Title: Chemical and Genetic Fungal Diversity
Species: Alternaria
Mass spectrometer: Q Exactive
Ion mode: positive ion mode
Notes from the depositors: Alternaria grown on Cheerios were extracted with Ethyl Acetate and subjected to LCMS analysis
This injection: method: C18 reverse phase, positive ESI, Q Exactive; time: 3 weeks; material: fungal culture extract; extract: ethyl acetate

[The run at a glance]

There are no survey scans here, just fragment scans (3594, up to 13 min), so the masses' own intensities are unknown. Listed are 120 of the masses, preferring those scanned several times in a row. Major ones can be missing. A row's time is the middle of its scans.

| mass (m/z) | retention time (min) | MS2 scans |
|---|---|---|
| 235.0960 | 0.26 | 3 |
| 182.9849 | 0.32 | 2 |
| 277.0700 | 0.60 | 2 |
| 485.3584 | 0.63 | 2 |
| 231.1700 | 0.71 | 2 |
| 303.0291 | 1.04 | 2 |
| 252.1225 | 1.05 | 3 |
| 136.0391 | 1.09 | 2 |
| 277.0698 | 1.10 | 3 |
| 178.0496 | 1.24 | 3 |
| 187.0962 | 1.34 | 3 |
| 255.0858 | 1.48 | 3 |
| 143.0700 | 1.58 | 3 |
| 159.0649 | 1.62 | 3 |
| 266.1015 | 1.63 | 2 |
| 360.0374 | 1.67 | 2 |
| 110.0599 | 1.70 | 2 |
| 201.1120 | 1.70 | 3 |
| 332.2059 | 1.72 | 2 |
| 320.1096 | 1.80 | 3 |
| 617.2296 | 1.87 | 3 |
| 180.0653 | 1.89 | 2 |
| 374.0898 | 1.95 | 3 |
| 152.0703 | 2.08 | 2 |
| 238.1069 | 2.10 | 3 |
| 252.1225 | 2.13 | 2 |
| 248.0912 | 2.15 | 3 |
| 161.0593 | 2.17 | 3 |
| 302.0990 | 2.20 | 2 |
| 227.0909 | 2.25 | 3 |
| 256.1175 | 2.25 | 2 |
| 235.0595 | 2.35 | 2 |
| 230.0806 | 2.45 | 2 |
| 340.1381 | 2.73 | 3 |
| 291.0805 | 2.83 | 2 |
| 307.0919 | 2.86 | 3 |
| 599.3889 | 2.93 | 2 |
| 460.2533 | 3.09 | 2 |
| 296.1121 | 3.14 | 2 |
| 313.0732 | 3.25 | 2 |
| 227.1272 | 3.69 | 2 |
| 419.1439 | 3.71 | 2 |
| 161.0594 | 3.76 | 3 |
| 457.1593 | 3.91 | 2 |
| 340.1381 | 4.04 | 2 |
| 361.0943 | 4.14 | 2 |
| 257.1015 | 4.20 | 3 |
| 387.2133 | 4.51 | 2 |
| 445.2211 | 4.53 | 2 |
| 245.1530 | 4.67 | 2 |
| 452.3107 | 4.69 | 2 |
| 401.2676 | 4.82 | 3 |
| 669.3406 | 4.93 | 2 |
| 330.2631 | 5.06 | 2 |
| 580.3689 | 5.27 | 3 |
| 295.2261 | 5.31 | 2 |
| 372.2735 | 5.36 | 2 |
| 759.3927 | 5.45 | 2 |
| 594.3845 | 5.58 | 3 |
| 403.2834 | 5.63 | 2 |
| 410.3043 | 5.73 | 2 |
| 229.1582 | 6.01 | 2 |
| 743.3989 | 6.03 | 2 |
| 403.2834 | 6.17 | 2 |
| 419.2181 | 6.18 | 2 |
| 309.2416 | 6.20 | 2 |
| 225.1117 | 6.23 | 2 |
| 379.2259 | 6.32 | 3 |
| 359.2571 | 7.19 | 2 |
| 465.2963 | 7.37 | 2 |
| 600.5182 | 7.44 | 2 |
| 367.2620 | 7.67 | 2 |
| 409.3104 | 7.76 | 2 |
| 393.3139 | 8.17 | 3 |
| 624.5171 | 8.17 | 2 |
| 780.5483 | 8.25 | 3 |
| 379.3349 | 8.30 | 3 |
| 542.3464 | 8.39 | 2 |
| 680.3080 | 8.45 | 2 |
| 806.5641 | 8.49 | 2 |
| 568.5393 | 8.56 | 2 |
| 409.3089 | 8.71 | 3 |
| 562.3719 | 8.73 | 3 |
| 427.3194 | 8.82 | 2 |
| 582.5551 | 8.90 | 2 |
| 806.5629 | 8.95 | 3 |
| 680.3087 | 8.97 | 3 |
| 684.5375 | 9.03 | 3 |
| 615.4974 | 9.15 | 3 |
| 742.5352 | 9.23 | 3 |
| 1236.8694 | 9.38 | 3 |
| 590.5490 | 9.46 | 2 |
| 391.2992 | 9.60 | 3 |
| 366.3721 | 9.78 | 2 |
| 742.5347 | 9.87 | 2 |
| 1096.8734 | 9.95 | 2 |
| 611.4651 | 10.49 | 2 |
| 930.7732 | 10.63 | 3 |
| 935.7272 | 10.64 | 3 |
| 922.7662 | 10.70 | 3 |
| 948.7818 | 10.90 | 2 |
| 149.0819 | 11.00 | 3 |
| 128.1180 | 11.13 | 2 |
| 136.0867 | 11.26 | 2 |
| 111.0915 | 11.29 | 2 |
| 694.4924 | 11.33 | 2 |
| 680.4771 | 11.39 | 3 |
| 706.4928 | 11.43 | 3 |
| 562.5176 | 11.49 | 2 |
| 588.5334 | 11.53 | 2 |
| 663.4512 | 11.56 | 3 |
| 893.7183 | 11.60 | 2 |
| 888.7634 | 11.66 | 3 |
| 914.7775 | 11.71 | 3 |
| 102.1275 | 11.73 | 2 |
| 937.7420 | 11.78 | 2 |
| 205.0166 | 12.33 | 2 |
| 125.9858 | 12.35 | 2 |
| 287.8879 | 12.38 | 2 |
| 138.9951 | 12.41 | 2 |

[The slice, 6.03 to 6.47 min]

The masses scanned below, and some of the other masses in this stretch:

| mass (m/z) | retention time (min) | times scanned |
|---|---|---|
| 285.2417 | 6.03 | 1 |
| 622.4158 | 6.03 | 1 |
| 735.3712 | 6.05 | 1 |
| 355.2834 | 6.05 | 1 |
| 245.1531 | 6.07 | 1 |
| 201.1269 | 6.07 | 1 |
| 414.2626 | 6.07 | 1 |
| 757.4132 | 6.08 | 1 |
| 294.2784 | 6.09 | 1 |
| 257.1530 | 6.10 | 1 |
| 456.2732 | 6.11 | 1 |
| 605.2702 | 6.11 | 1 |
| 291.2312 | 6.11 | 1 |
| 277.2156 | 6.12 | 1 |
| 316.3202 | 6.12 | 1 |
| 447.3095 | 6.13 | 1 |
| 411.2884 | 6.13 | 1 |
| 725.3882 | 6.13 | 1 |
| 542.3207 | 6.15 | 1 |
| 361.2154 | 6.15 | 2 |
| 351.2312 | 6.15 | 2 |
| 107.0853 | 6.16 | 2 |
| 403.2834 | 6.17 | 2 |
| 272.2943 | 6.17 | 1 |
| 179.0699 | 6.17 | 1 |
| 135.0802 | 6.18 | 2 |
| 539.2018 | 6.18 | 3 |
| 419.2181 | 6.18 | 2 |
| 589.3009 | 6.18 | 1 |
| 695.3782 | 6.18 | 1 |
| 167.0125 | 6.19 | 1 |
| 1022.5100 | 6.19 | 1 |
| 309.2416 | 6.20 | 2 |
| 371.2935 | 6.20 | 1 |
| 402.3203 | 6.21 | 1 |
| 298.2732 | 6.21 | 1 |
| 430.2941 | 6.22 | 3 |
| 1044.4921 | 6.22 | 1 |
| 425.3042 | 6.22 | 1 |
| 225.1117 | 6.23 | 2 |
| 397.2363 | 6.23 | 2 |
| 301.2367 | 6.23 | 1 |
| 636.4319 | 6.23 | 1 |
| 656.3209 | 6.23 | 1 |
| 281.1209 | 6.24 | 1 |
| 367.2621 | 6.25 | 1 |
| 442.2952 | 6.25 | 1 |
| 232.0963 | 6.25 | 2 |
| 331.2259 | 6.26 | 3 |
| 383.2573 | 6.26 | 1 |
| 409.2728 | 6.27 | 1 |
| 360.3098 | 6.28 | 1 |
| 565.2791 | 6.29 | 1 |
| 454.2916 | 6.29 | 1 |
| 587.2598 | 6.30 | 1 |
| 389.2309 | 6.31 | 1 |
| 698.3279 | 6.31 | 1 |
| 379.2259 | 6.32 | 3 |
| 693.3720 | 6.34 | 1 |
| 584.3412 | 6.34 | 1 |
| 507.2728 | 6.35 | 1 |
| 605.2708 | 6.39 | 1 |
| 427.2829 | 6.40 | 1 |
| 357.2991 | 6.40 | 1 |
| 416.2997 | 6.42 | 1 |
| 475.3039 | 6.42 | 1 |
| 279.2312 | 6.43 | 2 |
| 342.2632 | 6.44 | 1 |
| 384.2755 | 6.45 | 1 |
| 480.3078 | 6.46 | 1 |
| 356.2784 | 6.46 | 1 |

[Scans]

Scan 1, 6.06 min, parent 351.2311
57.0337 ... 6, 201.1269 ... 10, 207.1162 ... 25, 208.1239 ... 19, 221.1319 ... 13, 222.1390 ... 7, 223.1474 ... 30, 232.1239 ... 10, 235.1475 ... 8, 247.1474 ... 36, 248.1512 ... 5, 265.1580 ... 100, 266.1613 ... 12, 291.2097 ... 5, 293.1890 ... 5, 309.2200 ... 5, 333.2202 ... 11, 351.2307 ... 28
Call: Ion formula C24H31O2+; adduct and structure open.
Peak assignments:
57.0337 C3H5O+
201.1269 C14H17O+
207.1162 C16H15+
208.1239 C16H16+•
221.1319 C17H17+
223.1474 C17H19+
232.1239 C18H16+•
235.1475 C18H19+
247.1474 C19H19+
265.1580 C19H21O+ loss of C5H10O
291.2097 C22H27+ loss of C2H4O2
293.1890 C21H25O+ loss of C3H6O
309.2200 C22H29O+ loss of C2H2O
333.2202 C24H29O+ loss of H2O
351.2307 precursor

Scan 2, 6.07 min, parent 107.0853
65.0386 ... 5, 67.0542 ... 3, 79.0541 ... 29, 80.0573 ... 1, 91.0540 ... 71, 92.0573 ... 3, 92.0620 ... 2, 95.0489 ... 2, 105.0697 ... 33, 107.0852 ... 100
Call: Ion formula C8H11+; adduct and structure open.
Peak assignments:
65.0386 C5H5+ loss of C3H6
67.0542 C5H7+ loss of C3H4
79.0541 C6H7+ loss of C2H4
91.0540 C7H7+ loss of CH4
107.0852 precursor

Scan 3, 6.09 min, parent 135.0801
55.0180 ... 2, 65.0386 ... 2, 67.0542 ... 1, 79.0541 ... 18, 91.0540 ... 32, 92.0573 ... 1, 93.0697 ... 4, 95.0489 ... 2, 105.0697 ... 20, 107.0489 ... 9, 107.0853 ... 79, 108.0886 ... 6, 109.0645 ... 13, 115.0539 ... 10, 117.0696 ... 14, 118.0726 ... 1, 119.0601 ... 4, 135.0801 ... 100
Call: Ion formula C9H11O+; adduct and structure open.
Peak assignments:
79.0541 C6H7+ loss of C3H4O
91.0540 C7H7+ loss of C2H4O
93.0697 C7H9+ loss of C2H2O
105.0697 C8H9+ loss of CH2O
107.0489 C7H7O+ loss of C2H4
107.0853 C8H11+ loss of CO
109.0645 C7H9O+ loss of C2H2
117.0696 C9H9+ loss of H2O
135.0801 precursor

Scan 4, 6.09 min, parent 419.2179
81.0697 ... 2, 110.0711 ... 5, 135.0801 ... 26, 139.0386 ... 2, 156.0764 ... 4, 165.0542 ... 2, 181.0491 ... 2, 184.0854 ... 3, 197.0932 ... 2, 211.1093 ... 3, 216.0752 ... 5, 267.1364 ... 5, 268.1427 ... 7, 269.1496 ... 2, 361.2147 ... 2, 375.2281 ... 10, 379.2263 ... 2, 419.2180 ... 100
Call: Ion formula probably C25H32NaO4+. This ion alone may not settle the call.
Peak assignments:
81.0697 C6H9+
135.0801 C9H11O+
139.0386 C7H7O3+
165.0542 C9H9O3+
181.0491 C9H9O4+
184.0854 C11H13NaO+•
197.0932 C12H14NaO+
211.1093 C13H16NaO+
216.0752 C11H13NaO3+•
267.1364 C18H19O2+
268.1427 C16H21NaO2+•
269.1496 C16H22NaO2+
361.2147 C25H29O2+
375.2281 C24H32NaO2+ loss of CO2
379.2263 C25H31O3+ loss of HNaO
419.2180 precursor

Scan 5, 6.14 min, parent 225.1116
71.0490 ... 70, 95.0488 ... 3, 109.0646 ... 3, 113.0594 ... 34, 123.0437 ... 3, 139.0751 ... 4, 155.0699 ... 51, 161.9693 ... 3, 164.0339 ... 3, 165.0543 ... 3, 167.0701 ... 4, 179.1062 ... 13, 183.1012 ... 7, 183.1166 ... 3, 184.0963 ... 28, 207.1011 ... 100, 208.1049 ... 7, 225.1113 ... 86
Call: Ion C12H17O4+, likely [M+H]+ of C12H16O4; structure open.
Peak assignments:
71.0490 C4H7O+
113.0594 C6H9O2+
155.0699 C8H11O3+ loss of C4H6O
167.0701 C9H11O3+ loss of C3H6O
179.1062 C11H15O2+ loss of CH2O2
183.1012 C10H15O3+ loss of C2H2O
207.1011 C12H15O3+ loss of H2O
225.1113 precursor
Chance of each structure for C12H16O4 [M+H]+:
3-Butyryl-4-hydroxy-6-propyl-2H-pyran-2-one, CCCC(=O)c1c(O)cc(CCC)oc1=O 0.05
CCCC(=O)C1=C(O)C(C)(C)C(O)=CC1=O 0.03
Aspidinol, CCCC(=O)c1c(O)cc(OC)c(C)c1O 0.03
other 0.89

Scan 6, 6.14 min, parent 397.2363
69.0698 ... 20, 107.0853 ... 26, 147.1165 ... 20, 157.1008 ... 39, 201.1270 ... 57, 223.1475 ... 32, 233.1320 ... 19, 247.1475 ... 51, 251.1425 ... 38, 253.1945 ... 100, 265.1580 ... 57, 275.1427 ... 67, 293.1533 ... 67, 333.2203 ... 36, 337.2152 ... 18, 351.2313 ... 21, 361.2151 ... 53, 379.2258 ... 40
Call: Ion formula C25H33O4+; adduct and structure open.
Peak assignments:
69.0698 C5H9+
107.0853 C8H11+
147.1165 C11H15+
157.1008 C12H13+
201.1270 C14H17O+
223.1475 C17H19+
233.1320 C18H17+
247.1475 C19H19+
251.1425 C18H19O+
253.1945 C19H25+
265.1580 C19H21O+
293.1533 C20H21O2+
333.2203 C24H29O+ loss of CH2O2 + H2O
337.2152 C23H29O2+ loss of C2H4O2
351.2313 C24H31O2+ loss of CH2O2
361.2151 C25H29O2+ loss of 2 H2O
379.2258 C25H31O3+ loss of H2O

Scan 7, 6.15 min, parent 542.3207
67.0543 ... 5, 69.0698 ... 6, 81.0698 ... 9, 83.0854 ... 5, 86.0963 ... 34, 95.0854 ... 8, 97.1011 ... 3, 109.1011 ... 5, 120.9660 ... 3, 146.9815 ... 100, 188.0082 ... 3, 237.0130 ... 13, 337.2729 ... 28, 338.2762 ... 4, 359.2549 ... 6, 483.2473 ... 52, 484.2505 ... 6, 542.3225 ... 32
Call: Ion C26H50NNaO7P+, likely [M+Na]+ of C26H50NO7P; structure open. Class: Glycerophospholipids.
Peak assignments:
67.0543 C5H7+
69.0698 C5H9+
81.0698 C6H9+
83.0854 C6H11+
86.0963 C5H12N+
95.0854 C7H11+
109.1011 C8H13+
146.9815 C2H5NaO4P+
237.0130 C5H11NaO7P+
337.2729 C21H37O3+
359.2549 C21H36NaO3+
483.2473 C23H41NaO7P+ loss of C3H9N
542.3225 precursor

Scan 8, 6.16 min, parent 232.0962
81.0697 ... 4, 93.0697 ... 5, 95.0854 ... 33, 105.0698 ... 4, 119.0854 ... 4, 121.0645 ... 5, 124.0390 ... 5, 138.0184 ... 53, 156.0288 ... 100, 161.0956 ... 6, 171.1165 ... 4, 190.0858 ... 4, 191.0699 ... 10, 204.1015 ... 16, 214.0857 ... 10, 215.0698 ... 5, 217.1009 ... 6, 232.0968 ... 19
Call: Ion formula probably C13H14NO3+.
Peak assignments:
81.0697 C6H9+
93.0697 C7H9+
95.0854 C7H11+
119.0854 C9H11+
121.0645 C8H9O+
124.0390 C6H6NO2+
138.0184 C6H4NO3+ loss of C7H10
161.0956 C11H13O+ loss of C2HNO2
190.0858 C11H12NO2+ loss of C2H2O
191.0699 C11H11O3+ loss of C2H3N
204.1015 C12H14NO2+ loss of CO
214.0857 C13H12NO2+ loss of H2O
215.0698 C13H11O3+ loss of NH3
232.0968 precursor
Chance of each structure for C13H13NO3 [M+H]+:
C=C1NC(=O)C(C(=O)C=CC=CC=CC)=C1O (in silico) 0.13
other 0.87

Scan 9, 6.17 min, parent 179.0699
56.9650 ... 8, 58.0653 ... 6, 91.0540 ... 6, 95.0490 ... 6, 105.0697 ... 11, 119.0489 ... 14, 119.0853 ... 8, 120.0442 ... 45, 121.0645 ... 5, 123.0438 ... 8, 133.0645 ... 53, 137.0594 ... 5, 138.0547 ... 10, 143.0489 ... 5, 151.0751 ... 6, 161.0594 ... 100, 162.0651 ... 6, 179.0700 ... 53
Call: Ion C10H11O3+, likely [M+H]+ of C10H10O3; structure open.
Peak assignments:
91.0540 C7H7+ loss of C3H4O3
95.0490 C6H7O+ loss of C4H4O2
105.0697 C8H9+ loss of C2H2O3
119.0489 C8H7O+ loss of C2H4O2
121.0645 C8H9O+ loss of C2H2O2
123.0438 C7H7O2+ loss of C3H4O
133.0645 C9H9O+ loss of CH2O2
137.0594 C8H9O2+ loss of C2H2O
143.0489 C10H7O+ loss of 2 H2O
151.0751 C9H11O2+ loss of CO
161.0594 C10H9O2+ loss of H2O
179.0700 precursor

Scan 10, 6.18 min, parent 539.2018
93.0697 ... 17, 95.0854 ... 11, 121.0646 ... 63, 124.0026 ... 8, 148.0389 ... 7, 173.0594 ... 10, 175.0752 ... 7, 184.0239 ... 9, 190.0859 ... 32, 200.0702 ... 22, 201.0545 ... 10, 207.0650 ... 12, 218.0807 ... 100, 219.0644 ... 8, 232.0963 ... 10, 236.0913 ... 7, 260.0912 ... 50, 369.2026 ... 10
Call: Tentative formulas, best first: C28H31N2O9+ 0.15; C29H35N2O4S2+ 0.10. Low-mass fragments fit 121.0646 C8H9O+, 95.0854 C7H11+, 93.0697 C7H9+.

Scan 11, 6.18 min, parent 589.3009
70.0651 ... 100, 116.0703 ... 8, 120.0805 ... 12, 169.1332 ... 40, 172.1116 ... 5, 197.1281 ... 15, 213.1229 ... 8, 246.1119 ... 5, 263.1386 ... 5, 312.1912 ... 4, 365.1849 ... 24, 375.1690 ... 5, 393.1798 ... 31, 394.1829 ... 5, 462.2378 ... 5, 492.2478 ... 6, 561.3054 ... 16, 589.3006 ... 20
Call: Ion C33H41N4O6+, likely [M+H]+ of C33H40N4O6; structure open. Class: Peptidomimetics.
Peak assignments:
70.0651 C4H8N+
116.0703 C5H10NO2+
120.0805 C8H10N+
169.1332 C9H17N2O+
172.1116 C12H14N+
197.1281 C10H17N2O2+
213.1229 C10H17N2O3+
246.1119 C14H16NO3+
263.1386 C14H19N2O3+
365.1849 C22H25N2O3+
375.1690 C23H23N2O3+
393.1798 C23H25N2O4+
462.2378 C27H32N3O4+
492.2478 C28H34N3O5+ loss of C5H7NO
561.3054 C32H41N4O5+ loss of CO
589.3006 precursor
Chance of each structure for C33H40N4O6 [M+H]+:
CC(C)C1NC(=O)C2CCCN2C(=O)C(Cc2ccccc2)NC(=O)C(Cc2ccccc2)OC(=O)C2CCCN2C1=O (in silico) 0.21
other 0.79

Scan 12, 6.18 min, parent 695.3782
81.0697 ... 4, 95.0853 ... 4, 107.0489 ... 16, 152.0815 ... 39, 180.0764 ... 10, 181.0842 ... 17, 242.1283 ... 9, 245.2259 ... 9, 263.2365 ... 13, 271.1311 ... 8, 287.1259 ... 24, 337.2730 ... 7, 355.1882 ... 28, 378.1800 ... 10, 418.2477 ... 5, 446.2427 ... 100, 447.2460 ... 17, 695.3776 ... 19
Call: Low-mass fragments fit 152.0815 C7H10N3O+, 107.0489 C7H7O+.

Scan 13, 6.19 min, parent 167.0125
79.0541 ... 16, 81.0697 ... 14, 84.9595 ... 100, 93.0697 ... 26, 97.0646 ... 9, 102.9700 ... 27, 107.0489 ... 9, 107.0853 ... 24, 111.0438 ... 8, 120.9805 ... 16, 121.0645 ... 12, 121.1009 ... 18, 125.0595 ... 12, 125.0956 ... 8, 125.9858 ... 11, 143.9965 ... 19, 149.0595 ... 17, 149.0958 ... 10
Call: Reads as calcium adduct ion (CaC5H7N2O2+).

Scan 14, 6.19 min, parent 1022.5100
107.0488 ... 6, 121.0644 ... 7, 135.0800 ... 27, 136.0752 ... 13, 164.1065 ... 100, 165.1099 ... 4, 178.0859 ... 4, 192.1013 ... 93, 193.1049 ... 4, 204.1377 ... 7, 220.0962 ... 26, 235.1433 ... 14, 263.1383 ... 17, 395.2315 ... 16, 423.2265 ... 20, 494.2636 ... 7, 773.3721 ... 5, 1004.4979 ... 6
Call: Low-mass fragments fit 164.1065 C10H14NO+, 136.0752 C8H10NO+, 135.0800 C9H11O+, 121.0644 C8H9O+, 107.0488 C7H7O+.

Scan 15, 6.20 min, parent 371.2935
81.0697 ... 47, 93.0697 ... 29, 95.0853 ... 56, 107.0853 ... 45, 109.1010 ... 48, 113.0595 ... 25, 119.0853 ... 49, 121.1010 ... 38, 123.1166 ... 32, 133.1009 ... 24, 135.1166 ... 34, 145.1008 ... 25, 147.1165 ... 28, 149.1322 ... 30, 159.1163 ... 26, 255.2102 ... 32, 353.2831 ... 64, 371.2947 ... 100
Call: Ion formula C25H39O2+; adduct and structure open.
Peak assignments:
81.0697 C6H9+
93.0697 C7H9+
95.0853 C7H11+
107.0853 C8H11+
109.1010 C8H13+
113.0595 C6H9O2+
119.0853 C9H11+
121.1010 C9H13+
123.1166 C9H15+
133.1009 C10H13+
135.1166 C10H15+
145.1008 C11H13+
147.1165 C11H15+
149.1322 C11H17+
159.1163 C12H15+
255.2102 C19H27+
353.2831 C25H37O+ loss of H2O
371.2947 precursor

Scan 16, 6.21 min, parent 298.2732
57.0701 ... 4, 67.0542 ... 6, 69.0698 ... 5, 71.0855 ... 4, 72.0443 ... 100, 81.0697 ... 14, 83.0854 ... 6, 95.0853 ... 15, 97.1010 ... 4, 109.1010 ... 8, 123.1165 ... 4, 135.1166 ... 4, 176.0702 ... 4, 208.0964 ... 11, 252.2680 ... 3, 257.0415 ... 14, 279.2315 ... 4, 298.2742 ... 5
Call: Ion formula C18H36NO2+; adduct and structure open.
Peak assignments:
67.0542 C5H7+
69.0698 C5H9+
71.0855 C5H11+
72.0443 C3H6NO+
81.0697 C6H9+
83.0854 C6H11+
95.0853 C7H11+
97.1010 C7H13+
109.1010 C8H13+
123.1165 C9H15+
298.2742 precursor

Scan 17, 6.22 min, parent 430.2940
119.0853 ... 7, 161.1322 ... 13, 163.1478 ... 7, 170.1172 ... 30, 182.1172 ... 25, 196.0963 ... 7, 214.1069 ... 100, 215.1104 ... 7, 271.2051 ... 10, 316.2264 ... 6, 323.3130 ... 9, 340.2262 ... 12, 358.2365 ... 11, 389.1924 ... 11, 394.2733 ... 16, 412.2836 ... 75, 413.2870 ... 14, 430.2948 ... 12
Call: [M+H]+ of C26H39NO4; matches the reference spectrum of CCC(C)c1c(O)c(C(=O)C2C3C(C)CC(C)CC3C=CC2C2(C)OC2C)c(O)n1C.
Peak assignments:
119.0853 C9H11+
161.1322 C12H17+
163.1478 C12H19+
170.1172 C9H16NO2+ (piece *c1c(O)c(C(C)CC)n(C)c1O)
182.1172 C10H16NO2+
196.0963 C10H14NO3+ (piece *C(=O)c1c(O)c(C(C)CC)n(C)c1O)
214.1069 C10H16NO4+
316.2264 C20H30NO2+
340.2262 C22H30NO2+ loss of C4H10O2
358.2365 C22H32NO3+ (piece *C1C=CC2CC(C)CC(C)C2C1C(=O)c1c(O)c(C(C)CC)n(C)c1O)
394.2733 C26H36NO2+ loss of 2 H2O
412.2836 C26H38NO3+ loss of H2O
430.2948 precursor

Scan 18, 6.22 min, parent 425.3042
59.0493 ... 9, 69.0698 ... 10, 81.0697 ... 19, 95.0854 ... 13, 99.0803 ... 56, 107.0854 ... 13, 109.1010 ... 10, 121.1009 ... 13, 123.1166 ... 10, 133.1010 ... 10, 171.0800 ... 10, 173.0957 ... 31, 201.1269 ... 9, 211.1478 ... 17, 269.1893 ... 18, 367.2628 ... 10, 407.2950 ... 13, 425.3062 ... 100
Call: Ion formula C28H41O3+; adduct and structure open. Class: Steroids and steroid derivatives.
Peak assignments:
59.0493 C3H7O+
69.0698 C5H9+
81.0697 C6H9+
95.0854 C7H11+
99.0803 C6H11O+
107.0854 C8H11+
109.1010 C8H13+
121.1009 C9H13+
123.1166 C9H15+
133.1010 C10H13+
171.0800 C12H11O+
173.0957 C12H13O+
201.1269 C14H17O+
211.1478 C16H19+
269.1893 C19H25O+
367.2628 C25H35O2+ loss of C3H6O
407.2950 C28H39O2+ loss of H2O
425.3062 precursor

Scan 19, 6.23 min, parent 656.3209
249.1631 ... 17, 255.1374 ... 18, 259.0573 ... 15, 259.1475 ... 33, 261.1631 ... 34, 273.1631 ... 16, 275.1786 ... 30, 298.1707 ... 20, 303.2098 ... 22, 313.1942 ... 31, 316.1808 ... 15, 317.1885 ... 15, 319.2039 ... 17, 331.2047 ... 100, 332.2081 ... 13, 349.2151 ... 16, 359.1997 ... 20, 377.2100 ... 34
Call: Tentative formulas, best first: C39H46NO8+ 0.53; C40H50NO3S2+ 0.40. If right, neutral C39H45NO8, [M+H]+. Under C39H46NO8+: fragments: 377.2100 C25H29O3+, 359.1997 C25H27O2+, 349.2151 C24H29O2+, 331.2047 C24H27O+, 319.2039 C23H27O+, 317.1885 C23H25O+, 313.1942 C24H25+, 303.2098 C23H27+, 275.1786 C21H23+, 273.1631 C21H21+, 261.1631 C20H21+, 259.1475 C20H19+, 255.1374 C17H19O2+, 249.1631 C19H21+.

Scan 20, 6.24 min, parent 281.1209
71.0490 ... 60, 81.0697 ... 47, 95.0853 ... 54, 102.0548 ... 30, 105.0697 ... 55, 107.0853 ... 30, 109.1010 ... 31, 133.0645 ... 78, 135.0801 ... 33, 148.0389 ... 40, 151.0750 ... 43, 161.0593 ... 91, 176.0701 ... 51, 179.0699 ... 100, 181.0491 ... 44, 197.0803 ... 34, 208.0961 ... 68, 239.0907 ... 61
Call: Low-mass fragments fit 135.0801 C9H11O+, 109.1010 C8H13+, 107.0853 C8H11+, 105.0697 C8H9+, 102.0548 C4H8NO2+, 95.0853 C7H11+, 81.0697 C6H9+, 71.0490 C4H7O+.

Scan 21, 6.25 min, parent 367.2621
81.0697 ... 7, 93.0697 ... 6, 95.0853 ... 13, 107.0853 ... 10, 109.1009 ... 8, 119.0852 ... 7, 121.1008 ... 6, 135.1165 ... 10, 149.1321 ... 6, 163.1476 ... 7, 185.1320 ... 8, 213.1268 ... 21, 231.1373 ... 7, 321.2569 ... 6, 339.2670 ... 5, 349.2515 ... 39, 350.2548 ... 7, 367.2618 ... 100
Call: Ion formula C25H35O2+; adduct and structure open. Class: Prenol lipids.
Peak assignments:
81.0697 C6H9+
93.0697 C7H9+
95.0853 C7H11+
107.0853 C8H11+
109.1009 C8H13+
119.0852 C9H11+
121.1008 C9H13+
135.1165 C10H15+
149.1321 C11H17+
163.1476 C12H19+
185.1320 C14H17+
213.1268 C15H17O+
231.1373 C15H19O2+
321.2569 C24H33+ loss of CH2O2
339.2670 C24H35O+ loss of CO
349.2515 C25H33O+ loss of H2O
367.2618 precursor

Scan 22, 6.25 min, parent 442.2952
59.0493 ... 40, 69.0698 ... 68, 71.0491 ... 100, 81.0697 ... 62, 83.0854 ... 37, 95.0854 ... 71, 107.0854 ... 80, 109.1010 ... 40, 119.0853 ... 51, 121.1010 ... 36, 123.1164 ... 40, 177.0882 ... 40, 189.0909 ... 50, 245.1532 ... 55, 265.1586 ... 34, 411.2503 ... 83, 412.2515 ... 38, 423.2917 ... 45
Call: Ion formula probably C27H40NO4+. This scan alone may not settle the call.
Peak assignments:
59.0493 C3H7O+
69.0698 C5H9+
71.0491 C4H7O+
81.0697 C6H9+
83.0854 C6H11+
95.0854 C7H11+
107.0854 C8H11+
109.1010 C8H13+
119.0853 C9H11+
121.1010 C9H13+
123.1164 C9H15+
189.0909 C12H13O2+
245.1532 C16H21O2+
265.1586 C19H21O+

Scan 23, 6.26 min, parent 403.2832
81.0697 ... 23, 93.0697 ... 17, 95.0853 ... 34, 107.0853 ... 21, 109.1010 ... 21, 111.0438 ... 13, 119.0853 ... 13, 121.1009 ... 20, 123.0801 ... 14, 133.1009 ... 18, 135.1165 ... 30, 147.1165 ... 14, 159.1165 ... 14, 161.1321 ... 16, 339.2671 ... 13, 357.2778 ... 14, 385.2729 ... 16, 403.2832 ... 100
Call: Level 3: related to the [M+H-H2O]+ ion of Asiatic Acid, CC1CCC2(C(=O)O)CCC3(C)C(=CCC4C5(C)CC(O)C(O)C(C)(CO)C5CCC43C)C2C1C, with -C5H8 (-68.0626 Da). Ion formula C25H39O4+. The scaffold is a hypothesis.
Peak assignments:
81.0697 C6H9+
93.0697 C7H9+
95.0853 C7H11+
107.0853 C8H11+
109.1010 C8H13+
119.0853 C9H11+
121.1009 C9H13+
123.0801 C8H11O+
133.1009 C10H13+
135.1165 C10H15+
147.1165 C11H15+
159.1165 C12H15+
161.1321 C12H17+
339.2671 C24H35O+ loss of CH2O2 + H2O
357.2778 C24H37O2+ loss of CH2O2
385.2729 C25H37O3+ loss of H2O
403.2832 precursor

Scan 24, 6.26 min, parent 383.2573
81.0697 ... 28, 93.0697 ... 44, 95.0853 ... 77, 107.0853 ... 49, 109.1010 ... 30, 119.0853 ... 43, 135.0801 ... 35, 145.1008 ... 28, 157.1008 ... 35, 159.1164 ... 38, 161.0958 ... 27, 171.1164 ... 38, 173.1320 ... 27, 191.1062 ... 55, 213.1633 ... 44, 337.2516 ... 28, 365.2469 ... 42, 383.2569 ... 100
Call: Ion formula C25H35O3+; adduct and structure open.
Peak assignments:
81.0697 C6H9+
93.0697 C7H9+
95.0853 C7H11+
107.0853 C8H11+
109.1010 C8H13+
119.0853 C9H11+
135.0801 C9H11O+
145.1008 C11H13+
157.1008 C12H13+
159.1164 C12H15+
161.0958 C11H13O+
171.1164 C13H15+
173.1320 C13H17+
191.1062 C12H15O2+
213.1633 C16H21+
337.2516 C24H33O+ loss of CH2O2
365.2469 C25H33O2+ loss of H2O
383.2569 precursor

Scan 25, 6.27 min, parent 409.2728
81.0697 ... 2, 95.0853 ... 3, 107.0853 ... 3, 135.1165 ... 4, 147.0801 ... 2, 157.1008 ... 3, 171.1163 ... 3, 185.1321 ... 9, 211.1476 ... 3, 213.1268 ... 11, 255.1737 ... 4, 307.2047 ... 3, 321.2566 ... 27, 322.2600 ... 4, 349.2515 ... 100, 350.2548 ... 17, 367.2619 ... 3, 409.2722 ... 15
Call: Ion formula C27H37O3+; adduct and structure open.
Peak assignments:
135.1165 C10H15+
185.1321 C14H17+
213.1268 C15H17O+
321.2566 C24H33+ loss of C3H4O3
349.2515 C25H33O+ loss of C2H4O2
409.2722 precursor

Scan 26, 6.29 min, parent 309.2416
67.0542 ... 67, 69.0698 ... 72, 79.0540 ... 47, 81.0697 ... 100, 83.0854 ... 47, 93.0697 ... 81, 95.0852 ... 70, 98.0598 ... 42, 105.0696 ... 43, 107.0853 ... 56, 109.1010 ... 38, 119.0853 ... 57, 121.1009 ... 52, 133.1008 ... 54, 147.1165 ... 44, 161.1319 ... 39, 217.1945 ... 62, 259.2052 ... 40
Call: Ion formula C19H33O3+; adduct and structure open.
Peak assignments:
67.0542 C5H7+
69.0698 C5H9+
79.0540 C6H7+
81.0697 C6H9+
83.0854 C6H11+
93.0697 C7H9+
95.0852 C7H11+
105.0696 C8H9+
107.0853 C8H11+
109.1010 C8H13+
119.0853 C9H11+
121.1009 C9H13+
133.1008 C10H13+
147.1165 C11H15+
161.1319 C12H17+
217.1945 C16H25+ loss of C3H8O3
259.2052 C18H27O+

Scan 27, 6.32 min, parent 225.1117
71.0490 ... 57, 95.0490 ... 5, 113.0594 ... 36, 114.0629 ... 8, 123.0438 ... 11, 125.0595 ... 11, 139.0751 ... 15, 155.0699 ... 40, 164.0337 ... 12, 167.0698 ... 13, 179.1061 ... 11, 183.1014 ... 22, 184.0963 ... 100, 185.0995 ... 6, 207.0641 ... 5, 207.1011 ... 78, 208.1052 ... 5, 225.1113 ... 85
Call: Ion C12H17O4+, likely [M+H]+ of C12H16O4; structure open.
Peak assignments:
71.0490 C4H7O+
95.0490 C6H7O+
113.0594 C6H9O2+
123.0438 C7H7O2+
125.0595 C7H9O2+
139.0751 C8H11O2+ loss of C4H6O2
155.0699 C8H11O3+ loss of C4H6O
167.0698 C9H11O3+ loss of C3H6O
179.1061 C11H15O2+ loss of CH2O2
183.1014 C10H15O3+ loss of C2H2O
207.1011 C12H15O3+ loss of H2O
225.1113 precursor
Chance of each structure for C12H16O4 [M+H]+:
3-Butyryl-4-hydroxy-6-propyl-2H-pyran-2-one, CCCC(=O)c1c(O)cc(CCC)oc1=O 0.05
CCCC(=O)C1=C(O)C(C)(C)C(O)=CC1=O 0.03
Aspidinol, CCCC(=O)c1c(O)cc(OC)c(C)c1O 0.03
other 0.89

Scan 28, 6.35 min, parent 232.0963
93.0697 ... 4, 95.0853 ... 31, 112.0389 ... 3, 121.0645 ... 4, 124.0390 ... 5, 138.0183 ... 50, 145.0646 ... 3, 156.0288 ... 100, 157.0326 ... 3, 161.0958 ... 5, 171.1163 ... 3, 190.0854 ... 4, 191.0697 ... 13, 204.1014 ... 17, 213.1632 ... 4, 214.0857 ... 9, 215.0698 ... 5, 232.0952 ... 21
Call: Ion formula probably C13H14NO3+.
Peak assignments:
93.0697 C7H9+
95.0853 C7H11+
121.0645 C8H9O+
124.0390 C6H6NO2+
138.0183 C6H4NO3+ loss of C7H10
161.0958 C11H13O+ loss of C2HNO2
191.0697 C11H11O3+ loss of C2H3N
204.1014 C12H14NO2+ loss of CO
214.0857 C13H12NO2+ loss of H2O
215.0698 C13H11O3+ loss of NH3
232.0952 precursor
Chance of each structure for C13H13NO3 [M+H]+:
C=C1NC(=O)C(C(=O)C=CC=CC=CC)=C1O (in silico) 0.13
other 0.87

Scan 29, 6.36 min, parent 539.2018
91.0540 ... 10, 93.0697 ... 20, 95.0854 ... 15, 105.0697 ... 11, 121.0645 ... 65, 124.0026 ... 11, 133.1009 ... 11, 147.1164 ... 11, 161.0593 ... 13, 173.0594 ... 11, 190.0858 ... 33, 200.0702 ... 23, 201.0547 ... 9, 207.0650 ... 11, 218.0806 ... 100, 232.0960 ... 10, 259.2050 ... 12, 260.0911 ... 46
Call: Tentative formulas, best first: C28H31N2O9+ 0.10. Low-mass fragments fit 147.1164 C11H15+, 133.1009 C10H13+, 121.0645 C8H9O+, 105.0697 C8H9+, 95.0854 C7H11+, 93.0697 C7H9+, 91.0540 C7H7+.

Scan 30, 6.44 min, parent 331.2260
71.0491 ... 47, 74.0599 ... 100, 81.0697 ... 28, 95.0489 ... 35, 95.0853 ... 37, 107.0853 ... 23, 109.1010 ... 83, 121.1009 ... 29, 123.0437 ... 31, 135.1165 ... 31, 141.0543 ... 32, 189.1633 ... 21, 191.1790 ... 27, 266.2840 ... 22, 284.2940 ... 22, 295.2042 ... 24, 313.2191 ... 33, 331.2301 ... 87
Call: Losses from the precursor: 2 H2O to 295.2042. Low-mass fragments fit 141.0543 C7H9O3+, 135.1165 C10H15+, 123.0437 C7H7O2+, 121.1009 C9H13+, 109.1010 C8H13+, 107.0853 C8H11+, 95.0853 C7H11+, 95.0489 C6H7O+, 81.0697 C6H9+, 74.0599 C3H8NO+, 71.0491 C4H7O+.

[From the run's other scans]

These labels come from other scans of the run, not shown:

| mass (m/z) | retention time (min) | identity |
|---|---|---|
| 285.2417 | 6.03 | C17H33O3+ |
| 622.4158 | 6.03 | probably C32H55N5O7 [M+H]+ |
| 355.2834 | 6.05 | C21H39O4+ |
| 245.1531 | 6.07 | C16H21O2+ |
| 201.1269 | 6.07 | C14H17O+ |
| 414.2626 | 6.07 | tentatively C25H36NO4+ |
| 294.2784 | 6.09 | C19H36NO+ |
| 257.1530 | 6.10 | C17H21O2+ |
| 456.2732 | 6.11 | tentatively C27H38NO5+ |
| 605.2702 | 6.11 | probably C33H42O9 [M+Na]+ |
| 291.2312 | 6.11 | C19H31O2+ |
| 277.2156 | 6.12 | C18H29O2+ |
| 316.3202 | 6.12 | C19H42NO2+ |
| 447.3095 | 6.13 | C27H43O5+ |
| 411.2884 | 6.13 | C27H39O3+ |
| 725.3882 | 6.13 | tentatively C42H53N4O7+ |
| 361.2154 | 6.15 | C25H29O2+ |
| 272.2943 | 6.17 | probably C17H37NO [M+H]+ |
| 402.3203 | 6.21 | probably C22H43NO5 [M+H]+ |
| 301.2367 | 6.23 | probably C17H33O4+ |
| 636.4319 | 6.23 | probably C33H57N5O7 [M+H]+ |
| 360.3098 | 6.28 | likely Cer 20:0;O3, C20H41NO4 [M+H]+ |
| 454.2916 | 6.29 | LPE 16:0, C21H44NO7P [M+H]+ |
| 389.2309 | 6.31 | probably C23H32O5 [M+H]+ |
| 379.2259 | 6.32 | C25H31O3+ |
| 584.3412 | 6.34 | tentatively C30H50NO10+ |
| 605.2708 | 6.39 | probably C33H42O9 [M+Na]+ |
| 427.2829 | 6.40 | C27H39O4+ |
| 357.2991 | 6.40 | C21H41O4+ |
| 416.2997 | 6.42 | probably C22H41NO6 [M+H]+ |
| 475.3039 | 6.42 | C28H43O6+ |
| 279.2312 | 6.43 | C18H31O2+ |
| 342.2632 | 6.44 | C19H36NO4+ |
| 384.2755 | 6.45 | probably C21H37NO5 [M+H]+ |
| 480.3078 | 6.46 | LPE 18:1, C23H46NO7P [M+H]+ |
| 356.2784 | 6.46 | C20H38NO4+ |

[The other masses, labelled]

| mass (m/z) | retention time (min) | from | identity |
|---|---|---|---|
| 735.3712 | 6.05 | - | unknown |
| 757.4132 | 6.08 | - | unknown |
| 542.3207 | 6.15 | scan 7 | probably C26H50NO7P [M+Na]+ |
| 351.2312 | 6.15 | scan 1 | C24H31O2+ |
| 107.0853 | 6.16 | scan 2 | C8H11+ |
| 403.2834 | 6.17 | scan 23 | C25H39O4+ |
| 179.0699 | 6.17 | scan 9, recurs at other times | probably C10H10O3 [M+H]+ (perhaps background, or a peak's tail) |
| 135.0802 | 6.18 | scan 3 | C9H11O+ |
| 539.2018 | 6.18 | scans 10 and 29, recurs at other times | unknown (perhaps background, or a peak's tail) |
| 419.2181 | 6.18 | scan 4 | tentatively C25H32NaO4+ |
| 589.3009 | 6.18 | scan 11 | probably C33H40N4O6 [M+H]+ |
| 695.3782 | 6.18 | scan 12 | unknown |
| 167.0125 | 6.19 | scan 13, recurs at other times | probably a calcium adduct ion (perhaps background, or a peak's tail) |
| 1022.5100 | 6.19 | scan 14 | unknown |
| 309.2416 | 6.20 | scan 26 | C19H33O3+ |
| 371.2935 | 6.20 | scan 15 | C25H39O2+ |
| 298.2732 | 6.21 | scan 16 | C18H36NO2+ |
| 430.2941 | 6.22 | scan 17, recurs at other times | putatively CCC(C)c1c(O)c(C(=O)C2C3C(C)CC(C)CC3C=CC2C2(C)OC2C)c(O)n1C, C26H39NO4 [M+H]+ (perhaps background, or a peak's tail) |
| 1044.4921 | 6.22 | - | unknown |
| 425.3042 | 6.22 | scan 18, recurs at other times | C28H41O3+ (perhaps background, or a peak's tail) |
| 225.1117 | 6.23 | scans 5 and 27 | probably C12H16O4 [M+H]+ |
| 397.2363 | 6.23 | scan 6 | C25H33O4+ |
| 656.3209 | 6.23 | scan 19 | unknown |
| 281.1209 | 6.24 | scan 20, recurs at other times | unknown (perhaps background, or a peak's tail) |
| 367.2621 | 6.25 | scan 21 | C25H35O2+ |
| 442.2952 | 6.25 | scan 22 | tentatively C27H40NO4+ |
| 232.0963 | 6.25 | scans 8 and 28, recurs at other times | tentatively C13H14NO3+ (perhaps background, or a peak's tail) |
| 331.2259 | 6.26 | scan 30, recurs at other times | unknown (perhaps background, or a peak's tail) |
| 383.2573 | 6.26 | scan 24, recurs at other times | C25H35O3+ (perhaps background, or a peak's tail) |
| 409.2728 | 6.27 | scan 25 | C27H37O3+ |
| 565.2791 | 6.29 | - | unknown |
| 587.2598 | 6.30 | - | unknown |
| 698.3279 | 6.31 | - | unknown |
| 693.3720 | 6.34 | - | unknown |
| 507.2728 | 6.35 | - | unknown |